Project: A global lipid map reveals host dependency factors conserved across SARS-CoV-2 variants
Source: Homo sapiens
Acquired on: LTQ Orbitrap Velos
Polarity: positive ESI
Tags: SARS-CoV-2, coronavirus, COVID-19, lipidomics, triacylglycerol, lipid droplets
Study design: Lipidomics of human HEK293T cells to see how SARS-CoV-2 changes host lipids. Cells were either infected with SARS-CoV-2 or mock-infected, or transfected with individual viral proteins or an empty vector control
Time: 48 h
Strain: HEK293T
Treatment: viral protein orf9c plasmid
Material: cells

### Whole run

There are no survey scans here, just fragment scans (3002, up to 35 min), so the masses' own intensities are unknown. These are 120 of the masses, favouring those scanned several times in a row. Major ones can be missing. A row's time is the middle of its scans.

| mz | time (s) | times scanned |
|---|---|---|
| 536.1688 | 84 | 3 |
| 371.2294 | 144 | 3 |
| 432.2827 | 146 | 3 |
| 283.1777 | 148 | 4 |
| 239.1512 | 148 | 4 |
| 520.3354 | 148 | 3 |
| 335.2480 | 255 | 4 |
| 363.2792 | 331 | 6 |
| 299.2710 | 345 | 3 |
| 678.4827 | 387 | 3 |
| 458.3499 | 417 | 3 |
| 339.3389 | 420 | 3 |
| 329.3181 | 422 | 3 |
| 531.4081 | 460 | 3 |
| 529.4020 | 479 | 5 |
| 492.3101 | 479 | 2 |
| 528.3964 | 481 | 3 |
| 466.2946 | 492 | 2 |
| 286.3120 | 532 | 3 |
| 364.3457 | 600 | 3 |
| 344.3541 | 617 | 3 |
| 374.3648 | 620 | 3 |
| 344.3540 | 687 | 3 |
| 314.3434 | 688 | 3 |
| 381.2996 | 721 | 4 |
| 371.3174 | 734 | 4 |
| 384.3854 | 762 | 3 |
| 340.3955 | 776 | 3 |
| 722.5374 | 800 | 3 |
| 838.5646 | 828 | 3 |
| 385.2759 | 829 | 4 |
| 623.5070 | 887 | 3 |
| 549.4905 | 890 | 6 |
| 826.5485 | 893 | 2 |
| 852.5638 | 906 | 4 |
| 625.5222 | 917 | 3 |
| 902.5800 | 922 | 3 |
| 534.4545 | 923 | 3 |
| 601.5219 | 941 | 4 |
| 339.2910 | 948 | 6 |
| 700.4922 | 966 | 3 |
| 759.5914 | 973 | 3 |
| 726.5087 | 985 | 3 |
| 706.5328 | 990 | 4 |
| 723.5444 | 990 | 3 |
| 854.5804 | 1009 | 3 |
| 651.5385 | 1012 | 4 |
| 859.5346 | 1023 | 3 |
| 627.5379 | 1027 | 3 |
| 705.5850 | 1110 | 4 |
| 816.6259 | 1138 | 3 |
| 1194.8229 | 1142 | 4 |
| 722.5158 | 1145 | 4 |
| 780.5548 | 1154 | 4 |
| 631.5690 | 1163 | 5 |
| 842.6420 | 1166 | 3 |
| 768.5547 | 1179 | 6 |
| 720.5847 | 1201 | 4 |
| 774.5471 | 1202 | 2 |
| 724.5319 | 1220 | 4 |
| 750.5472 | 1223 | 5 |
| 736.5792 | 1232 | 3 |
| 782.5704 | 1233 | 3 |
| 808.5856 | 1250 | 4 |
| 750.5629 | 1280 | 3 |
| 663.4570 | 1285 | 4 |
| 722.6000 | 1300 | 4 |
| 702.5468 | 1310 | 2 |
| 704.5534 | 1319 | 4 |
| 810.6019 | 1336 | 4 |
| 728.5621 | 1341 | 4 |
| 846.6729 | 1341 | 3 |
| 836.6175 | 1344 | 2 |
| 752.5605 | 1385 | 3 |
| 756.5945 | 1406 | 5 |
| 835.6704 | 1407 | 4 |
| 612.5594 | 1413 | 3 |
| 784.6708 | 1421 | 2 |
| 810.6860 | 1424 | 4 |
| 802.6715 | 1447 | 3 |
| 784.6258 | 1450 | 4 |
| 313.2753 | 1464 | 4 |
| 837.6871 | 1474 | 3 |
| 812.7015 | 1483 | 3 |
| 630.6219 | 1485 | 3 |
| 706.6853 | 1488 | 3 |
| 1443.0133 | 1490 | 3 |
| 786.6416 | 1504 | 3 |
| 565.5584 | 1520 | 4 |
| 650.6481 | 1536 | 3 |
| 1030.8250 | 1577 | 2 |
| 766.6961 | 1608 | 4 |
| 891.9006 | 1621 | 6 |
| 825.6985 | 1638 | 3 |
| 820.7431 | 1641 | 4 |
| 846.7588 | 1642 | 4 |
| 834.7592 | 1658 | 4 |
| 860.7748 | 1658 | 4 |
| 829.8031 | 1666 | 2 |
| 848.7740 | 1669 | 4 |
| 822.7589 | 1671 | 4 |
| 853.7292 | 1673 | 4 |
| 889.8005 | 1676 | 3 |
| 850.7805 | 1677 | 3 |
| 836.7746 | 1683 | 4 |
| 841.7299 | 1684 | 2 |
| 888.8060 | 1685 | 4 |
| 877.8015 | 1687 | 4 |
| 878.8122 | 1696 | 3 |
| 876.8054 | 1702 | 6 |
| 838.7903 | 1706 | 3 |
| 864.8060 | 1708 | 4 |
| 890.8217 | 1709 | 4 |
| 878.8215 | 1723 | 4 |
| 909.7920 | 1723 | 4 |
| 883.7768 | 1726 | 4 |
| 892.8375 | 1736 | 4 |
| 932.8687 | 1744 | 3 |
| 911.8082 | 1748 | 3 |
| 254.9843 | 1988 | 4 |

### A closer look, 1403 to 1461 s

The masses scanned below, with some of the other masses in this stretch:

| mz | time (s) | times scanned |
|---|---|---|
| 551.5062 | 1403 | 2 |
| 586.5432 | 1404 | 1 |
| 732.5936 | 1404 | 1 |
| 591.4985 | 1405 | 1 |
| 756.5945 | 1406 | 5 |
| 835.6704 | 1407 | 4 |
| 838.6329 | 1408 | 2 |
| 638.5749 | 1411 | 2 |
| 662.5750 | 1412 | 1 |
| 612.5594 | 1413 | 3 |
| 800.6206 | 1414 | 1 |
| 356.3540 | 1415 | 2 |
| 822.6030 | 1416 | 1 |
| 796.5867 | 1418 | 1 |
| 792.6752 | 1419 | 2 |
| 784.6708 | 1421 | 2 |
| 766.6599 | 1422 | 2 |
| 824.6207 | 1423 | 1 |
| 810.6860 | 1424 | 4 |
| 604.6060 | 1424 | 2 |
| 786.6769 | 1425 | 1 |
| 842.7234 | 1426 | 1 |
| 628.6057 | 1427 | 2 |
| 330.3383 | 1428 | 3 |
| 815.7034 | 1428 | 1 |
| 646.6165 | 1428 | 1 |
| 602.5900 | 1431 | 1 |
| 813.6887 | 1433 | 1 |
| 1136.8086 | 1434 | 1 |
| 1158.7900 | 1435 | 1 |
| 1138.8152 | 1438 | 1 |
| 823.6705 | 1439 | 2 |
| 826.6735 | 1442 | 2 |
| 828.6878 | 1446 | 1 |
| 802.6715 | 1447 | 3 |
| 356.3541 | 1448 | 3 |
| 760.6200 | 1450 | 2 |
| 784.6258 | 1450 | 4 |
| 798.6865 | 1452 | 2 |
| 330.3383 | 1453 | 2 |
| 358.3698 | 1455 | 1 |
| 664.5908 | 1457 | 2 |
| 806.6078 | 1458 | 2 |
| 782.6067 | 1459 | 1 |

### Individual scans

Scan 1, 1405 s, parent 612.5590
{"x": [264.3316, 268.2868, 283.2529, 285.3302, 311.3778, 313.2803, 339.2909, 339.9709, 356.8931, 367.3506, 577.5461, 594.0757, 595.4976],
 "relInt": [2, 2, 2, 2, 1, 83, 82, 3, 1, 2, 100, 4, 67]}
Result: Tentative composition C37H74NO5+.
Peak assignments:
339.2909 C21H39O3+

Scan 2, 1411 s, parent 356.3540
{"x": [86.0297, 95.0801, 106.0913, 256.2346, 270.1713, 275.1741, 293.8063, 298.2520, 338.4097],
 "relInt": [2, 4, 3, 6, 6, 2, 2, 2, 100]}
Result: Ion formula C22H46NO2+; adduct and structure open. Much of the strong signal is not assigned to this ion.

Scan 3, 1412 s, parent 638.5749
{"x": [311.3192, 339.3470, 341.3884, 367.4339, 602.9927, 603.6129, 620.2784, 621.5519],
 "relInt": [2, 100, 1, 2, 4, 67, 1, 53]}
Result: Tentative composition C39H76NO5+.

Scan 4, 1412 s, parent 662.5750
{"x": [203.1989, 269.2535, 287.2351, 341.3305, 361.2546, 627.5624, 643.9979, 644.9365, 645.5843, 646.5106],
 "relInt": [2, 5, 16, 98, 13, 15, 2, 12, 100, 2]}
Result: Tentative composition C41H76NO5+.

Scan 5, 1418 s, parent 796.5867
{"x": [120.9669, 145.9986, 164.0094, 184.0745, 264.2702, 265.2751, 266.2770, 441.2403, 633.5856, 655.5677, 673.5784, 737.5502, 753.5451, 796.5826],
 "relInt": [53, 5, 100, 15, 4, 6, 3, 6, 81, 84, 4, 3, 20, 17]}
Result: Tentative composition C43H84NNaO8P+.
Peak assignments:
145.9986 C2H6NNaO3P+
164.0094 C2H8NNaO4P+
264.2702 C18H34N+
441.2403 C21H39NaO6P+
633.5856 C41H77O4+
655.5677 C41H76NaO4+
753.5451 C41H79NaO8P+
796.5826 C43H84NNaO8P+ precursor

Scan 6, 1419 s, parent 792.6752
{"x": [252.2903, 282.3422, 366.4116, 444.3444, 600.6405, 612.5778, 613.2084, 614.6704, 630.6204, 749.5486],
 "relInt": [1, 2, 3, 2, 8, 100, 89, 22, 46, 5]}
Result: Ion formula C48H90NO7+; adduct and structure open. This scan alone may not settle the call.

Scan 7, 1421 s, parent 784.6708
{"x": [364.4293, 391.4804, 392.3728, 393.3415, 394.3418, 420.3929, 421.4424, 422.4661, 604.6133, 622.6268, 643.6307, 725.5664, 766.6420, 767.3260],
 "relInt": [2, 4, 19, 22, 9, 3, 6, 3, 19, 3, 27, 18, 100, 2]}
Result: Tentative composition C46H90NO8+. Much of the strong signal is not assigned to this ion.

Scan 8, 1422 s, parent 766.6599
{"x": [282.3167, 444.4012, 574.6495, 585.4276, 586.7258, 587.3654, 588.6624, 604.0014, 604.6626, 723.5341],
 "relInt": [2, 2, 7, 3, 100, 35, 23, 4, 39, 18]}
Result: Ion formula C46H88NO7+; adduct and structure open. This scan alone may not settle the call. Much of the strong signal is not assigned to this ion.

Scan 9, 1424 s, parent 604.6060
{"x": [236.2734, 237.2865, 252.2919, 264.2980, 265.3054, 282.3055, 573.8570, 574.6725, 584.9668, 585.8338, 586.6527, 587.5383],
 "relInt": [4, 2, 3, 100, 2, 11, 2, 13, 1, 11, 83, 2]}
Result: Tentative composition C40H78NO2+. This scan alone may not settle the call. Much of the strong signal is not assigned to this ion.

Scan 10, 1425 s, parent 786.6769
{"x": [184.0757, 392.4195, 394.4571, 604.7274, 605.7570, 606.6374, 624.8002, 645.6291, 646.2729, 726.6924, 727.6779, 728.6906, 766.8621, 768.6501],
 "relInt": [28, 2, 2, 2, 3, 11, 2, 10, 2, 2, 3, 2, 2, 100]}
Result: Tentative composition C46H90NO8+. The selected precursor is its M+2 isotope peak.

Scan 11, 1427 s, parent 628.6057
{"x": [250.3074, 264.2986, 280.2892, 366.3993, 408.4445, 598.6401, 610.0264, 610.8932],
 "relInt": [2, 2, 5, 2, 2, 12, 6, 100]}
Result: Ion formula C42H78NO2+; adduct and structure open. This scan alone may not settle the call. Much of the strong signal is not assigned to this ion.

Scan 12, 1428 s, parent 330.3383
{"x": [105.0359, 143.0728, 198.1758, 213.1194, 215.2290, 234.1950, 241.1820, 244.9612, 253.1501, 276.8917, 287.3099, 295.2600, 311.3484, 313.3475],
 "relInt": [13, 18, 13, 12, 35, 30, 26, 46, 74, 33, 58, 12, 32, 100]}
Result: Tentative composition C20H44NO2+. Much of the strong signal is not assigned to this ion.

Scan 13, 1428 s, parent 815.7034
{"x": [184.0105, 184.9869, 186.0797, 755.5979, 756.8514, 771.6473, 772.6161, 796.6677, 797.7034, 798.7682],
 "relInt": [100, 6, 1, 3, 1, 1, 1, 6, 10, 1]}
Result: Tentative composition C47H96N2O6P+.

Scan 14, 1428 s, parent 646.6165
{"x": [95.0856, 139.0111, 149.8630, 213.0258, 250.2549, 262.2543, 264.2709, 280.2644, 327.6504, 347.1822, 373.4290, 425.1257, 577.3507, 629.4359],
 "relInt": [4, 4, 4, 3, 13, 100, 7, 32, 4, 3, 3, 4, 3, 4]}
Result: Likely formula C42H79NO3 ([M+H]+, ion C42H80NO3+). This scan alone may not settle the call.
Peak assignments:
250.2549 C17H32N+
262.2543 C18H32N+
264.2709 C18H34N+
280.2644 C18H34NO+

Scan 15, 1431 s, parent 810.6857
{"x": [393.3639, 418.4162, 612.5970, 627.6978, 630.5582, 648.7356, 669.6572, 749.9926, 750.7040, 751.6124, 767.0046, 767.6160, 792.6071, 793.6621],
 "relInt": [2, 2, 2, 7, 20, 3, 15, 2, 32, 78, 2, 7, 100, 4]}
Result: Tentative composition C48H92NO8+.

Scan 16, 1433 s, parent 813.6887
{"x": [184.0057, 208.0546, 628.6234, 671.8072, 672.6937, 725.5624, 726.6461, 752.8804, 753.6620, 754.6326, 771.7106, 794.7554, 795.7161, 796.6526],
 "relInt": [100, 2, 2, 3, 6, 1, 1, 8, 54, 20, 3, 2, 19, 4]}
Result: Tentative composition C47H94N2O6P+. This scan alone may not settle the call.

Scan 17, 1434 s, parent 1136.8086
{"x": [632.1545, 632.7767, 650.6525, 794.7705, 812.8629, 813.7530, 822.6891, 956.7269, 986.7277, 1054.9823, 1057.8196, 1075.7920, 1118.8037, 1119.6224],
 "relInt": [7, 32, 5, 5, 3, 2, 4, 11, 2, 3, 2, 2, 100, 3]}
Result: Tentative composition C60H114NO18+.

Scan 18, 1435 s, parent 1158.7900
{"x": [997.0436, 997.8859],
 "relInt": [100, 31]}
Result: Tentative composition C60H113NNaO18+. This ion alone may not settle the call.

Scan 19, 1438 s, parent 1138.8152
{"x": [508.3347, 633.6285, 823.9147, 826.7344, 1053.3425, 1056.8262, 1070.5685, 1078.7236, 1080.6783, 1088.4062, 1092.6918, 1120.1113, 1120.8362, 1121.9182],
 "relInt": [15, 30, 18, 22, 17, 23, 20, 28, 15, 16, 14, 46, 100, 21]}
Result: Tentative composition C60H114NO18+. The selected precursor is its M+2 isotope peak.

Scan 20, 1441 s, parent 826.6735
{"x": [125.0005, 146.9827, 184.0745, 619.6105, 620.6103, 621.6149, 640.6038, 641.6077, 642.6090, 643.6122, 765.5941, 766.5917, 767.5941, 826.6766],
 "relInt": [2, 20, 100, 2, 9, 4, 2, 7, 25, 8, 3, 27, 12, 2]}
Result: Likely formula C48H92NO7P ([M+H]+, ion C48H93NO7P+). Likely class: Glycerophospholipids.
Peak assignments:
184.0745 C5H15NO4P+
641.6077 C47H77+
766.5917 C45H83O7P+•
826.6766 C48H93NO7P+ precursor

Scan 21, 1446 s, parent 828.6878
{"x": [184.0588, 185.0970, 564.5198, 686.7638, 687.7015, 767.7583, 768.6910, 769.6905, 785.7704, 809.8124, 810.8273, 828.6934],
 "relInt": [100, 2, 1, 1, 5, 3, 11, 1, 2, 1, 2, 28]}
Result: Tentative composition C48H95NO7P+. This scan alone may not settle the call.

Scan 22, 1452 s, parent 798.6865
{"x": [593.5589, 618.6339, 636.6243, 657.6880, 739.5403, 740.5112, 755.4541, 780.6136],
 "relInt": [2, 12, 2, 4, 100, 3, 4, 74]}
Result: Tentative composition C47H92NO8+. This scan alone may not settle the call. Much of the strong signal is not assigned to this ion.

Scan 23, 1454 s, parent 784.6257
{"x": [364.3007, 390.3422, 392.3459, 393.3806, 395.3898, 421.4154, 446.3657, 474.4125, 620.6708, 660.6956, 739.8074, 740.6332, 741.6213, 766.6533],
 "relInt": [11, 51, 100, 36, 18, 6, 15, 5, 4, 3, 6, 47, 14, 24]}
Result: Tentatively the lipid PE 40:1 (C45H88NO8P, [M+H-H2O]+).
Peak assignments:
364.3007 C19H43NO3P+
395.3898 C26H51O2+
446.3657 C28H48NO3+
741.6213 C44H86O6P+

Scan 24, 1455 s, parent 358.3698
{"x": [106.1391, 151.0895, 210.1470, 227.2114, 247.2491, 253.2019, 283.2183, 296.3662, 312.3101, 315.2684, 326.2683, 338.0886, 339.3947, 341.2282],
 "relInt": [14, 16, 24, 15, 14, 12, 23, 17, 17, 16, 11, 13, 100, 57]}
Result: Tentative composition C22H48NO2+.

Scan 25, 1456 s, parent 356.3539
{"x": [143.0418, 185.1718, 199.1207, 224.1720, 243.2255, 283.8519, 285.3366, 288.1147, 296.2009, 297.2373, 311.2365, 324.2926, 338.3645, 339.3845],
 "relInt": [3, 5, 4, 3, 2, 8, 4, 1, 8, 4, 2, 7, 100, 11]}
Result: Tentative composition C22H46NO2+. Much of the strong signal is not assigned to this ion.

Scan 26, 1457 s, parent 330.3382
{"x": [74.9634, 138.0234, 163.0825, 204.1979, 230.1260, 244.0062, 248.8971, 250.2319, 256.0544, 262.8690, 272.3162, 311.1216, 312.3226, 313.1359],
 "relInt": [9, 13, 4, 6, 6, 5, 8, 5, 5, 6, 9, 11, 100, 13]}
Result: Tentative composition C20H44NO2+. Much of the strong signal is not assigned to this ion.

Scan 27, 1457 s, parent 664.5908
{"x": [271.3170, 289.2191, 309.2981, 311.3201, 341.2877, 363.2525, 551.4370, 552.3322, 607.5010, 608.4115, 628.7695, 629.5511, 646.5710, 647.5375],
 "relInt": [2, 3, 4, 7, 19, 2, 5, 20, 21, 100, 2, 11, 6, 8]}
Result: Tentative composition C41H78NO5+. Much of the strong signal is not assigned to this ion.

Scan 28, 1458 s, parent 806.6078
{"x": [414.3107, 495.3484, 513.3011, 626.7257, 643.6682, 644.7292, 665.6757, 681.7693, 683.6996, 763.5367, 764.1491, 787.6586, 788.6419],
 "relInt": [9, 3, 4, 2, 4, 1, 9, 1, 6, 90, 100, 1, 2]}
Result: Tentative composition C45H86NNaO7P+. This ion alone may not settle the call. Much of the strong signal is not assigned to this ion.

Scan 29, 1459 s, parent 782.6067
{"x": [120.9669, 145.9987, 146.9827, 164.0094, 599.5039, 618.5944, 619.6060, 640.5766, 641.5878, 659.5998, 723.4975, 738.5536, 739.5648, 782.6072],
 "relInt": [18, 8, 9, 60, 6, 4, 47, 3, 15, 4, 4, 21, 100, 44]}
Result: Tentatively the lipid PE O-38:1 (C43H86NO7P, [M+Na]+).
Peak assignments:
145.9987 C2H6NNaO3P+
146.9827 C2H5NaO4P+
164.0094 C2H8NNaO4P+
619.6060 C41H79O3+
641.5878 C41H78NaO3+
659.5998 C41H80NaO4+
739.5648 C41H81NaO7P+
782.6072 C43H86NNaO7P+ precursor

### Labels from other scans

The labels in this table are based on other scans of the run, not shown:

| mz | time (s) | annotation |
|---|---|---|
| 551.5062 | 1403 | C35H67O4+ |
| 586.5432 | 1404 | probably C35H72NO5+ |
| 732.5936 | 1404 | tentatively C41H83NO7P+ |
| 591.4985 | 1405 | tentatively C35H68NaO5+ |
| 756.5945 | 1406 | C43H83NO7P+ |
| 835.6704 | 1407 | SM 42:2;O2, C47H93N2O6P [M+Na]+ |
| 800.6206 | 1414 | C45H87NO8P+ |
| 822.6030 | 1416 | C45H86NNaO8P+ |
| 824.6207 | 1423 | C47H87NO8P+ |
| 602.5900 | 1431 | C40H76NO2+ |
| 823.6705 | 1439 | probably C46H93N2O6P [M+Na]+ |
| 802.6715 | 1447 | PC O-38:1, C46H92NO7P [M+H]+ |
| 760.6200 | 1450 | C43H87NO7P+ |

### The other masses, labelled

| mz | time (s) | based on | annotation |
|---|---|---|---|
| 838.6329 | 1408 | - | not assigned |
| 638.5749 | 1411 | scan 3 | tentatively C39H76NO5+ |
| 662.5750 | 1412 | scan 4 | tentatively C41H76NO5+ |
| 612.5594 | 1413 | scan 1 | tentatively C37H74NO5+ |
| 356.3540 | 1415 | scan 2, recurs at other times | probably C22H46NO2+ (the spectrum may be mixed) (perhaps background, or a peak's tail) |
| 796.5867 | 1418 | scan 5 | tentatively C43H84NNaO8P+ |
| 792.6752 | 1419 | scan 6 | probably C48H90NO7+ |
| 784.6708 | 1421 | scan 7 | tentatively C46H90NO8+ (the spectrum may be mixed) |
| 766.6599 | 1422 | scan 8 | probably C46H88NO7+ (the spectrum may be mixed) |
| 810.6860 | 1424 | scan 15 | tentatively C48H92NO8+ |
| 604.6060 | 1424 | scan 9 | tentatively C40H78NO2+ (the spectrum may be mixed) |
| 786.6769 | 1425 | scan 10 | perhaps an isotope peak of C46H90NO8+ |
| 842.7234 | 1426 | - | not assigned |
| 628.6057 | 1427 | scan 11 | probably C42H78NO2+ (the spectrum may be mixed) |
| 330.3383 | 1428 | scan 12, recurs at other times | tentatively C20H44NO2+ (the spectrum may be mixed) (perhaps background, or a peak's tail) |
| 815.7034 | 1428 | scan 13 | tentatively C47H96N2O6P+ |
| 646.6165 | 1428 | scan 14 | probably C42H79NO3 [M+H]+ |
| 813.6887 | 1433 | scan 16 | tentatively C47H94N2O6P+ |
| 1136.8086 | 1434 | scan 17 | tentatively C60H114NO18+ |
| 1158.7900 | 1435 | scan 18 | tentatively C60H113NNaO18+ |
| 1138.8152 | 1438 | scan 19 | perhaps an isotope peak of C60H114NO18+ |
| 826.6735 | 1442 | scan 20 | probably C48H92NO7P [M+H]+ |
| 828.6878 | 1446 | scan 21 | tentatively C48H95NO7P+ |
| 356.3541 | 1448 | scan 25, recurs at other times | tentatively C22H46NO2+ (the spectrum may be mixed) (perhaps background, or a peak's tail) |
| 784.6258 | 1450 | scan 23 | tentatively PE 40:1, C45H88NO8P [M+H-H2O]+ |
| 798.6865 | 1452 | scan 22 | tentatively C47H92NO8+ (the spectrum may be mixed) |
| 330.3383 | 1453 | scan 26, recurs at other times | tentatively C20H44NO2+ (the spectrum may be mixed) (perhaps background, or a peak's tail) |
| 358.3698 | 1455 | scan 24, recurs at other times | tentatively C22H48NO2+ (perhaps background, or a peak's tail) |
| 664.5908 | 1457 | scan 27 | tentatively C41H78NO5+ (the spectrum may be mixed) |
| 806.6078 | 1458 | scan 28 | tentatively C45H86NNaO7P+ (the spectrum may be mixed) |
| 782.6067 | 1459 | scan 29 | tentatively PE O-38:1, C43H86NO7P [M+Na]+ |